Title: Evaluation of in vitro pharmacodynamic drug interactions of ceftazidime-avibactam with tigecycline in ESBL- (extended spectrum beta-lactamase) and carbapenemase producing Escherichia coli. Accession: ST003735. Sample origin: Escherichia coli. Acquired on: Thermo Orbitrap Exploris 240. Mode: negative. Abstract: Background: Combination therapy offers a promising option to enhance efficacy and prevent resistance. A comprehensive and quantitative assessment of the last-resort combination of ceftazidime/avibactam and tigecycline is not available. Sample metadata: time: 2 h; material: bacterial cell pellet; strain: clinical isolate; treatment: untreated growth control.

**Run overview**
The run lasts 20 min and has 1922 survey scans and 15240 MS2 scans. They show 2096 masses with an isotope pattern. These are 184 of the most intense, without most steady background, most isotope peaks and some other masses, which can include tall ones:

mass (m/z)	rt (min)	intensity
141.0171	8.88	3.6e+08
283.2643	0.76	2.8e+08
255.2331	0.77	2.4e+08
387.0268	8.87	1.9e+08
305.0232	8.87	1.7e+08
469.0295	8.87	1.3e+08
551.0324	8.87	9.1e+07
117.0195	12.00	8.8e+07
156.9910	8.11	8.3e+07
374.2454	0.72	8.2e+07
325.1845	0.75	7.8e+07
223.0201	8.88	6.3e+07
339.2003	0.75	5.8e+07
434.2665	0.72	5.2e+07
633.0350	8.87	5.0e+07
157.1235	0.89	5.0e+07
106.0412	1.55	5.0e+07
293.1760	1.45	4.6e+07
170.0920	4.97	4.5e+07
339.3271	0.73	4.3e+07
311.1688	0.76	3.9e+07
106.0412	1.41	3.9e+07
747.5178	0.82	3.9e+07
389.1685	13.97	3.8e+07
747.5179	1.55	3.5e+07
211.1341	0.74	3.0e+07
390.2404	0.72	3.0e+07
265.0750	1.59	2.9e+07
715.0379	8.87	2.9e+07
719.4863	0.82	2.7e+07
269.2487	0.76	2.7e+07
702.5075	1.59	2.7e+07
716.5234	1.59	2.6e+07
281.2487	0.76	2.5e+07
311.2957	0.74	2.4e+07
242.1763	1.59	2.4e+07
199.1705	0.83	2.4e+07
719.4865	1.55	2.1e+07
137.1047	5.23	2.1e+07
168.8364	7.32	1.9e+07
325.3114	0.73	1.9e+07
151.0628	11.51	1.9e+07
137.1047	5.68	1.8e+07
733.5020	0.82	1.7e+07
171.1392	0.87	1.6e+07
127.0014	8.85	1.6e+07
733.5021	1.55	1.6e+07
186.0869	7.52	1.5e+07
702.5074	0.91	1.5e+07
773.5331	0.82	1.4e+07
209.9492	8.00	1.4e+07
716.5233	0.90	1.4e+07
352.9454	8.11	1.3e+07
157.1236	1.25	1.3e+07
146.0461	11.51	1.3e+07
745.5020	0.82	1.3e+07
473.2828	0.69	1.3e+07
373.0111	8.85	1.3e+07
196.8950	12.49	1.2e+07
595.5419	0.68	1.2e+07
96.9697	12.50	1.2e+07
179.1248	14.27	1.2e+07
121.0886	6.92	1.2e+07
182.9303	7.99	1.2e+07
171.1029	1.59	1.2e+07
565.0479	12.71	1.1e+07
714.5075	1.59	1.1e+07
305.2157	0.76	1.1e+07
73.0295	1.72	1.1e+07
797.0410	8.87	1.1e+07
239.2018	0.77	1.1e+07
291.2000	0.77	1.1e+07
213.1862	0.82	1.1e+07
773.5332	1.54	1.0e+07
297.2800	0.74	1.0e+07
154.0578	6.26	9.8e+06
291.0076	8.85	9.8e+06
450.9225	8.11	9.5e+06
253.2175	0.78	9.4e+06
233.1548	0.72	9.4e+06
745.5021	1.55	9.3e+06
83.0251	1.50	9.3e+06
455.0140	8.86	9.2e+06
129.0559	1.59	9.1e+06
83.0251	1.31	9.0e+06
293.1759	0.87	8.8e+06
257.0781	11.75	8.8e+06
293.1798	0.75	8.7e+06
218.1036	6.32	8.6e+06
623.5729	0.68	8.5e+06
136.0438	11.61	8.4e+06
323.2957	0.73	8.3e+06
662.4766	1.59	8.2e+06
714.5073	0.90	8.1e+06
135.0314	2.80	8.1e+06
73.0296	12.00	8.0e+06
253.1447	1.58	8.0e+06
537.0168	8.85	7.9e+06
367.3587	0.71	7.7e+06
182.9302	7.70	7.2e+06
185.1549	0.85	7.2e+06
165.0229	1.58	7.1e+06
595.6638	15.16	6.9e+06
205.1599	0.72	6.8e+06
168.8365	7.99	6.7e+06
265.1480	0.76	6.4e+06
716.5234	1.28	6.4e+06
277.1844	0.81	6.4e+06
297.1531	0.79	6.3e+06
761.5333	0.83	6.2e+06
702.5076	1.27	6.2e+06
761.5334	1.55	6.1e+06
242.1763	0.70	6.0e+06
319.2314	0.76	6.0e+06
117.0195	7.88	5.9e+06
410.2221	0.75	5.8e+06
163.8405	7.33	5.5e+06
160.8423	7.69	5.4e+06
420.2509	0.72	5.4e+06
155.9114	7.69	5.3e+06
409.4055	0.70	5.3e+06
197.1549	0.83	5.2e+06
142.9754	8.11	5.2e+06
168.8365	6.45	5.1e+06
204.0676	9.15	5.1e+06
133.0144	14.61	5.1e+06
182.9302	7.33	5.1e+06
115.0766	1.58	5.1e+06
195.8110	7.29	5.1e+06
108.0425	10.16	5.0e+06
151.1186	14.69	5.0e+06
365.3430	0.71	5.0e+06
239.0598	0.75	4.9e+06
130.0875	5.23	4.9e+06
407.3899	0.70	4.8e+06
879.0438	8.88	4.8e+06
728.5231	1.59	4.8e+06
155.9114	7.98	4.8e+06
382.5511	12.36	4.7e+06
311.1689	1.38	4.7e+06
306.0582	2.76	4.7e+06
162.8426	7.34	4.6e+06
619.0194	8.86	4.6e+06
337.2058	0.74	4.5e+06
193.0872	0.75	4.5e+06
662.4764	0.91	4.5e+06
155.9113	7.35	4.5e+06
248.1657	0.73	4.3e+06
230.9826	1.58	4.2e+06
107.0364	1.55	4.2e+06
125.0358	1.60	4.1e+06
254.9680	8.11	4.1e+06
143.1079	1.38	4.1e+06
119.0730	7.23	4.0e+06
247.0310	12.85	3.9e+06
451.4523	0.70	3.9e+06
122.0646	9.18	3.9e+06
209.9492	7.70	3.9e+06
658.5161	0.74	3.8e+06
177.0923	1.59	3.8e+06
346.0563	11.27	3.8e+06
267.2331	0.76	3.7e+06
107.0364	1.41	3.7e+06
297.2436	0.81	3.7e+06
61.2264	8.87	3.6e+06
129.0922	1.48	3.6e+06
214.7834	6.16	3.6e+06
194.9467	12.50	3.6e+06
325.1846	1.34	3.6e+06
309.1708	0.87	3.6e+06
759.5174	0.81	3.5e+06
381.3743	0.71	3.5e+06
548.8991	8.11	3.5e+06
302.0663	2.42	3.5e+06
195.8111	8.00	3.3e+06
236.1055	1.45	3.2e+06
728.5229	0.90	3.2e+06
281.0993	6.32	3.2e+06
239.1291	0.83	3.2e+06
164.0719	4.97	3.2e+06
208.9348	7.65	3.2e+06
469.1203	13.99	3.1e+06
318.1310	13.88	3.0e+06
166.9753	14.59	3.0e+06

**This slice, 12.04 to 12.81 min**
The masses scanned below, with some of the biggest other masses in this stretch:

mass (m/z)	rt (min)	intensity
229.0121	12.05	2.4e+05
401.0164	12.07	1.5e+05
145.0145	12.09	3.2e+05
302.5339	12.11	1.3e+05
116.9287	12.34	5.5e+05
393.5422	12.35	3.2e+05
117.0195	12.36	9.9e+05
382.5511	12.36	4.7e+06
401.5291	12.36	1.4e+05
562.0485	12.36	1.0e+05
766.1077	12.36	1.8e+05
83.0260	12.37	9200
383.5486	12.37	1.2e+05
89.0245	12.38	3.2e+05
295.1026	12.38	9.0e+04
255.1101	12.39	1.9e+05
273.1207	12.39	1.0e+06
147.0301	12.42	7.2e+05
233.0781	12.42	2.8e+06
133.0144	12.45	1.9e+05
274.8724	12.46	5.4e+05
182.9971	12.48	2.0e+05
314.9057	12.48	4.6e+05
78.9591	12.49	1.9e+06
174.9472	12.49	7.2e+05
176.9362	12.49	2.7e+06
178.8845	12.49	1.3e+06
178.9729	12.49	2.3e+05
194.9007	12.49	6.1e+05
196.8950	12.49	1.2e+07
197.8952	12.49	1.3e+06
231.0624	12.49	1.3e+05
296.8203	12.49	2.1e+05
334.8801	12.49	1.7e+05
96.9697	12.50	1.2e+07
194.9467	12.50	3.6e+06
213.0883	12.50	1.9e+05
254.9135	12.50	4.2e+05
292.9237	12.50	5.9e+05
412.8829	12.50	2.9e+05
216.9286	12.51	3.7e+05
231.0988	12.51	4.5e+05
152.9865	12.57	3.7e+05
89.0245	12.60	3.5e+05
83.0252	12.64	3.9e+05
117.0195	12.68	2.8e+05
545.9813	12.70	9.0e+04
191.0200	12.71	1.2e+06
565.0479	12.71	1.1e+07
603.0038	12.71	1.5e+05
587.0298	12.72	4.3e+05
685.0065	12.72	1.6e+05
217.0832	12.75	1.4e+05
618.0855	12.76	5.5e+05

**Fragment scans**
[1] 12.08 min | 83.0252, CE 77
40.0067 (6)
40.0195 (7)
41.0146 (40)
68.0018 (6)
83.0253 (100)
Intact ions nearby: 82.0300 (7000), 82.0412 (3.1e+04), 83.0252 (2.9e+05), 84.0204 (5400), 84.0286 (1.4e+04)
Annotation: Likely formula C3H4N2O ([M-H]-, ion C3H3N2O-).
Candidates for C3H4N2O [M-H]-, with the chance of each:
- N-cyanoacetamide, CC(=O)NC#N 43%
- none of these 57%

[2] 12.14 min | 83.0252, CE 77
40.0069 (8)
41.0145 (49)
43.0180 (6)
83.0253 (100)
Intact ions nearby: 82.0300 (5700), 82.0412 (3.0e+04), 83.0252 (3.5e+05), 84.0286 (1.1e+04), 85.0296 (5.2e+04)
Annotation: Ion formula C3H3N2O-; adduct and structure open.
Candidates for C3H4N2O [M-H]-, with the chance of each:
- 1,3-Dihydroimidazol-2-one, O=c1[nH]cc[nH]1 28%
- Cyanoacetamide, N#CCC(N)=O 4%
- 4H-1,3-oxazol-5-imine, N=C1CN=CO1 4%
- none of these 64%

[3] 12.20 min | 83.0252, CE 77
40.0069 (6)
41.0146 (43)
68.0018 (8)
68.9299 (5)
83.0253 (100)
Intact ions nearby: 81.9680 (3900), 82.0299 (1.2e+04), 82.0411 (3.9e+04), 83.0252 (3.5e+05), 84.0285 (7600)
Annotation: Likely formula C3H4N2O ([M-H]-, ion C3H3N2O-).
Candidates for C3H4N2O [M-H]-, with the chance of each:
- N-cyanoacetamide, CC(=O)NC#N 43%
- none of these 57%

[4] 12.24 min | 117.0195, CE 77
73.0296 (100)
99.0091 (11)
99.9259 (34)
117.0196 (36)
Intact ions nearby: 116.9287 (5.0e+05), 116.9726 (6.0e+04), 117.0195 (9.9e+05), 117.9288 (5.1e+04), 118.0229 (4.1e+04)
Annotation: Losses from the precursor: H2O to 99.0091, CO2 to 73.0296. Assigned ions: 99.0091 C4H3O3-, 73.0296 C3H5O2-. [M-H]- of C4H6O4; best candidate, uncertain: Succinic acid, O=C(O)CCC(=O)O.
Candidates for C4H6O4 [M-H]-, with the chance of each:
- Succinic acid, O=C(O)CCC(=O)O 60%
- none of these 40%

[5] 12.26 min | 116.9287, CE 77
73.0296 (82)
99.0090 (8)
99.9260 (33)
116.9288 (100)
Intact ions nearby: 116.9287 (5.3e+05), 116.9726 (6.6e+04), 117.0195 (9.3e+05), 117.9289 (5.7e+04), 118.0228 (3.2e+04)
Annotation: Not annotated. The spectrum may be mixed.

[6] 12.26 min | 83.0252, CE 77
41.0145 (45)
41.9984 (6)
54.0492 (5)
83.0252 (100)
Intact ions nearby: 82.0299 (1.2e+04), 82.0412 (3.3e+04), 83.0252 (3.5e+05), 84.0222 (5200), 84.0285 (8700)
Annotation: Ion formula C3H3N2O-; adduct and structure open.
Candidates for C3H4N2O [M-H]-, with the chance of each:
- 1,3-Dihydroimidazol-2-one, O=c1[nH]cc[nH]1 28%
- Cyanoacetamide, N#CCC(N)=O 5%
- 4H-1,3-oxazol-5-imine, N=C1CN=CO1 4%
- none of these 63%

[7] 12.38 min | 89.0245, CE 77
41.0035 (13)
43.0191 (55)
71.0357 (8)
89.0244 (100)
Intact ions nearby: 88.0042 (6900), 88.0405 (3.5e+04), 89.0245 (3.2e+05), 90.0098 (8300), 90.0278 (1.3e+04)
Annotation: Fragment formulas: 43.0191 C2H3O-, 41.0035 C2HO-. Ion formula C3H5O3-; adduct and structure open.

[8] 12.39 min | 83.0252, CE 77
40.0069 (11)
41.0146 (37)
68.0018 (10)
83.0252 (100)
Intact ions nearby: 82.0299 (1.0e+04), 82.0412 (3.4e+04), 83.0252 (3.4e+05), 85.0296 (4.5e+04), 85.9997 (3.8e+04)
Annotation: Likely formula C3H4N2O ([M-H]-, ion C3H3N2O-).
Candidates for C3H4N2O [M-H]-, with the chance of each:
- N-cyanoacetamide, CC(=O)NC#N 43%
- none of these 57%

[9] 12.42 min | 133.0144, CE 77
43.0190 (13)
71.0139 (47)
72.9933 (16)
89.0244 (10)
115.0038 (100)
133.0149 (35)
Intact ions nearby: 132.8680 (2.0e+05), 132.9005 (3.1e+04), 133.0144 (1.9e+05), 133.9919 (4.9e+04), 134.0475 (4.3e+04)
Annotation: Assigned ions: 115.0038 C4H3O4-, 71.0139 C3H3O2-. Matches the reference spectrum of Malic acid. Formula C4H6O5, ion [M-H]-, structure O=C(O)CC(O)C(=O)O.

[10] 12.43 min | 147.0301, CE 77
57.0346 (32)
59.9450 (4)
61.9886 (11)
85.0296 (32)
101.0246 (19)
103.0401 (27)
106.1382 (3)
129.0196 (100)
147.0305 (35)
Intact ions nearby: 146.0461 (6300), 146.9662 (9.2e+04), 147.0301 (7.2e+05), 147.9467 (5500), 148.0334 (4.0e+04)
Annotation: Neutral losses: H2O (water) to 129.0196, CO2 (carbon dioxide) to 103.0401, CH2O2 (formic acid (or H2O + CO)) to 101.0246. Neutral formula C5H8O5 ([M-H]-); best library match 2-Hydroxyglutaric acid, SMILES O=C(O)CCC(O)C(=O)O. Could also be 3-Hydroxyglutaric acid (O=C(O)CC(O)CC(=O)O).

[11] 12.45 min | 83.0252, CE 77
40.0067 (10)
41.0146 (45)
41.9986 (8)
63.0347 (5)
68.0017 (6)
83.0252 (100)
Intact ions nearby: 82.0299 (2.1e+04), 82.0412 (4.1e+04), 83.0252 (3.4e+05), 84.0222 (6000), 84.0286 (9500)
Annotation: Likely formula C3H4N2O ([M-H]-, ion C3H3N2O-).
Candidates for C3H4N2O [M-H]-, with the chance of each:
- N-cyanoacetamide, CC(=O)NC#N 43%
- none of these 57%

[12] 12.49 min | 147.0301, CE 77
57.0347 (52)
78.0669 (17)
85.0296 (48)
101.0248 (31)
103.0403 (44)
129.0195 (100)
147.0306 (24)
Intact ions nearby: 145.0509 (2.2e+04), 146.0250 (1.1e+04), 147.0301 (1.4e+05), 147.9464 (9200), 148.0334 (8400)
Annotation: Assigned product ions: 129.0195 C5H5O4-, 103.0403 C4H7O3-, 85.0296 C4H5O2-, 57.0347 C3H5O-. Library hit: 2-Hydroxyglutaric acid; C5H8O5; [M-H]-; O=C(O)CCC(O)C(=O)O. The spectrum does not separate it from 3-Hydroxyglutaric acid (O=C(O)CC(O)CC(=O)O). Compound class: Organic acids and derivatives > Hydroxy acids and derivatives.

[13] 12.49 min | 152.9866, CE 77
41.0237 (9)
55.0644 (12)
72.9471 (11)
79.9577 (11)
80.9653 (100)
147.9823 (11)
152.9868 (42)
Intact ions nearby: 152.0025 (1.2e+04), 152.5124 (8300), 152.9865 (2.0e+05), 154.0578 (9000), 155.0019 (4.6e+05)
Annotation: Likely formula C3H6O5S ([M-H]-, ion C3H5O5S-).
Candidates for C3H6O5S [M-H]-, with the chance of each:
- 3-Sulfopropanoic acid, O=C(O)CCS(=O)(=O)O 20%
- 2-oxopropyl hydrogen sulfate, CC(=O)COS(=O)(=O)O 8%
- 3-sulfolactaldehyde, O=CC(O)CS(=O)(=O)O 8%
- none of these 64%

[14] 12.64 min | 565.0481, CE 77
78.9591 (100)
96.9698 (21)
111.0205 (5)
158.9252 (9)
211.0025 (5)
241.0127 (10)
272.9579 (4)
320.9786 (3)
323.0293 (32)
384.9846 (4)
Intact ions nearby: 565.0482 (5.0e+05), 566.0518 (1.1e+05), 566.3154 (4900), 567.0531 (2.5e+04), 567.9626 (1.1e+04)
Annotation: Fragment formulas: 241.0127 C6H10O8P-, 96.9698 H2O4P-, 78.9591 O3P-. Putatively Uridine diphosphate glucose (C15H24N2O17P2, [M-H]-): O=c1ccn(C2OC(COP(=O)(O)OP(=O)(O)OC3OC(CO)C(O)C(O)C3O)C(O)C2O)c(=O)[nH]1 Stereochemistry is not determined. Belongs to Pyrimidine nucleotides.

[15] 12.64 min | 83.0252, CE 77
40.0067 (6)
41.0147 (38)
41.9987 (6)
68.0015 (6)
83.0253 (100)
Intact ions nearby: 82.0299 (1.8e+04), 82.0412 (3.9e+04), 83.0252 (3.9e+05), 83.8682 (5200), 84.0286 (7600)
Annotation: Likely formula C3H4N2O ([M-H]-, ion C3H3N2O-).
Candidates for C3H4N2O [M-H]-, with the chance of each:
- N-cyanoacetamide, CC(=O)NC#N 43%
- none of these 57%

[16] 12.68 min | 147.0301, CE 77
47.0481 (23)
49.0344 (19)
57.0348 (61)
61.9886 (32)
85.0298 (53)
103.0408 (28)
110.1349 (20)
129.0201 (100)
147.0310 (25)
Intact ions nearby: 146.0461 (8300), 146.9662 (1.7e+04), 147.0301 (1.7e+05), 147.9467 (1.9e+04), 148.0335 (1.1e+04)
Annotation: Peaks explained: 129.0201 C5H5O4-, 103.0408 C4H7O3-, 85.0298 C4H5O2-, 57.0348 C3H5O-. Ion formula C5H7O5-; adduct and structure open.

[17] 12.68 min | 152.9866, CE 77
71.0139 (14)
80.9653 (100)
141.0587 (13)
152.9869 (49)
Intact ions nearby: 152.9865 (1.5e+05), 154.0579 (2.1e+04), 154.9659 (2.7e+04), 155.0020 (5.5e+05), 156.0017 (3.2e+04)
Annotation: Fragment formulas: 80.9653 HO3S-, 71.0139 C3H3O2-. Likely formula C3H6O5S ([M-H]-, ion C3H5O5S-).
Candidates for C3H6O5S [M-H]-, with the chance of each:
- 3-Sulfopropanoic acid, O=C(O)CCS(=O)(=O)O 28%
- 1,1-dihydroxyprop-2-ene-1-sulfonic acid, C=CC(O)(O)S(=O)(=O)O 10%
- 3-hydroxy-2-oxopropane-1-sulfonic acid, O=C(CO)CS(=O)(=O)O 5%
- none of these 57%

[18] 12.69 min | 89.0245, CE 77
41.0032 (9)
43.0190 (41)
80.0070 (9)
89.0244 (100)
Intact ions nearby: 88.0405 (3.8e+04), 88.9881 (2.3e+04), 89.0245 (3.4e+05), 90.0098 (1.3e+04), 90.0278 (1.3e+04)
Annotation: Fragment formulas: 43.0190 C2H3O-, 41.0032 C2HO-. Ion formula C3H5O3-; adduct and structure open.

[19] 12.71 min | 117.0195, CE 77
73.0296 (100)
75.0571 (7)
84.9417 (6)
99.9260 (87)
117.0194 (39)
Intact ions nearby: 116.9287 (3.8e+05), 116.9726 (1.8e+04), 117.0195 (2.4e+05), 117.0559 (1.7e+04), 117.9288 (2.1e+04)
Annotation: Ion formula C4H5O4-; adduct and structure open.

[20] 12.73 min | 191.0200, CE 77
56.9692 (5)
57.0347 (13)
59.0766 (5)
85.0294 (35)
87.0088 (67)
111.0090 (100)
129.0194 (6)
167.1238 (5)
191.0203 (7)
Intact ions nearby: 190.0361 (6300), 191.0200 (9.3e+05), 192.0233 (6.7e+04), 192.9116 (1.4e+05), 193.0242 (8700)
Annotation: Fragment formulas: 111.0090 C5H3O3-, 87.0088 C3H3O3-, 85.0294 C4H5O2-. [M-H]-, C6H8O7, O=C(O)CC(O)(CC(=O)O)C(=O)O, Citric acid [level 2]. Belongs to Organic acids and derivatives / Carboxylic acids and derivatives.

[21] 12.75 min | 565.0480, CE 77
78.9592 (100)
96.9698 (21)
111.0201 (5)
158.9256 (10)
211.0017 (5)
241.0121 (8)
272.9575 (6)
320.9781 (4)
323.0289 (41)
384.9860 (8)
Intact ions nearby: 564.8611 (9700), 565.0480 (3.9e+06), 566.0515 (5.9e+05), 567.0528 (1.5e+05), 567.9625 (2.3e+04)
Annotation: Uridine diphosphate glucose, C15H24N2O17P2, [M-H]-, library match (level 2). SMILES OCC1OC(OP(=O)(O)OP(=O)(O)OCC2OC(n3ccc(=O)[nH]c3=O)C(O)C2O)C(O)C(O)C1O No standard was run, so an isomer is possible. (Pyrimidine nucleotides)

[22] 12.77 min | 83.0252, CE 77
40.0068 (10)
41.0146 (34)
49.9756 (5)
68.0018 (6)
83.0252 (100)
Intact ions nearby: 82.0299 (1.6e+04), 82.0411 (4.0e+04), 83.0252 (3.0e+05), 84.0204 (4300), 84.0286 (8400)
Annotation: Likely formula C3H4N2O ([M-H]-, ion C3H3N2O-).
Candidates for C3H4N2O [M-H]-, with the chance of each:
- N-cyanoacetamide, CC(=O)NC#N 43%
- none of these 57%

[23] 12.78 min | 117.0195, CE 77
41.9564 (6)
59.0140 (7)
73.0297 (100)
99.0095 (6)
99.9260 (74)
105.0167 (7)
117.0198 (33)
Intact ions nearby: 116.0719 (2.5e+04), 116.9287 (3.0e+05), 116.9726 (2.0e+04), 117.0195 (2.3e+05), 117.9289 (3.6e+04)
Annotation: Fragment formulas: 99.0095 C4H3O3-, 73.0297 C3H5O2-, 59.0140 C2H3O2-. Ion formula C4H5O4-; adduct and structure open.

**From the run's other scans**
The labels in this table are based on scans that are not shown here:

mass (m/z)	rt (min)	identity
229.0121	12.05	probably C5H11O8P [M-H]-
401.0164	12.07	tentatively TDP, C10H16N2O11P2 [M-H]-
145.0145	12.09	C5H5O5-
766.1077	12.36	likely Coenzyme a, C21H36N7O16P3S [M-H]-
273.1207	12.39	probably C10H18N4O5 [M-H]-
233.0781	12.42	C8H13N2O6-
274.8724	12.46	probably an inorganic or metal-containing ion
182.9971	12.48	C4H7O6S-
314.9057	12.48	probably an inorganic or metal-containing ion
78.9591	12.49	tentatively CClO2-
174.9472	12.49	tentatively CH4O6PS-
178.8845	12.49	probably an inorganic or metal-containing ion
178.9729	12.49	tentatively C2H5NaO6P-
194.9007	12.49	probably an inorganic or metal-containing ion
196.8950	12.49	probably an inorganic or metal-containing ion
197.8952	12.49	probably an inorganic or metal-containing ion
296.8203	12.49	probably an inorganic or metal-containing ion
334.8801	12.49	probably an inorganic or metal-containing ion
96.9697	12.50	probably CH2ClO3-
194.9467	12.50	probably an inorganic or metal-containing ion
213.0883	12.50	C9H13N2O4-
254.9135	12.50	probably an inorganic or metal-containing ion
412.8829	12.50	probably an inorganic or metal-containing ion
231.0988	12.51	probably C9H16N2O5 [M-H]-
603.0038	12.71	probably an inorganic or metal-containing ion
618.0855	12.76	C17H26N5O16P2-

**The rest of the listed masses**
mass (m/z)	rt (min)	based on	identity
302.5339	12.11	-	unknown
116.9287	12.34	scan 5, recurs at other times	unknown (perhaps background, or a peak's tail)
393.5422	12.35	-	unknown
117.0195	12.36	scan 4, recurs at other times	tentatively Succinic acid, C4H6O4 [M-H]- (perhaps background, or a peak's tail)
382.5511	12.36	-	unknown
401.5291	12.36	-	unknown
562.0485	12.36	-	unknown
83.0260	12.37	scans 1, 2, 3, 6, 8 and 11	probably C3H4N2O [M-H]-
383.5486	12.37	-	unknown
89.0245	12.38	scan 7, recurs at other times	C3H5O3- (perhaps background, or a peak's tail)
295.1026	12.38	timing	probably [M+Na-2H]- of the molecule that gives 273.1207 (C10H18N4O5)
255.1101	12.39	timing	probably [M-H-H2O]- of the molecule that gives 273.1207 (C10H18N4O5)
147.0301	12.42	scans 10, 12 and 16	putatively 2-Hydroxyglutaric acid or an isomer, C5H8O5 [M-H]-
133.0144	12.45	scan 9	putatively Malic acid, C4H6O5 [M-H]-
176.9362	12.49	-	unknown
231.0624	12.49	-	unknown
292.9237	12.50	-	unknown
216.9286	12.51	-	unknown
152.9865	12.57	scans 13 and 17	probably C3H6O5S [M-H]-
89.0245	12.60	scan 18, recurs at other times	C3H5O3- (perhaps background, or a peak's tail)
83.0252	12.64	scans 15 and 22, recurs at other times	probably C3H4N2O [M-H]- (perhaps background, or a peak's tail)
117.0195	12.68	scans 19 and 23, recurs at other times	C4H5O4- (perhaps background, or a peak's tail)
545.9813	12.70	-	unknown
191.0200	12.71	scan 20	putatively Citric acid, C6H8O7 [M-H]-
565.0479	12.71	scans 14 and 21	putatively Uridine diphosphate glucose or an isomer, C15H24N2O17P2 [M-H]-
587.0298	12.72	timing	probably [M+Na-2H]- of the molecule that gives 565.0479 (putatively Uridine diphosphate glucose or an isomer)
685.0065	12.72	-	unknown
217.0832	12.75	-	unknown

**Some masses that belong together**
- At 12.39 min, 3 masses probably come from one molecule, C10H18N4O5: 273.1207 [M-H]-, 295.1026 [M+Na-2H]- and 255.1101 [M-H-H2O]-.
- At 12.71 min, 2 masses probably come from one molecule, putatively Uridine diphosphate glucose or an isomer (C15H24N2O17P2): 565.0479 [M-H]- and 587.0298 [M+Na-2H]-.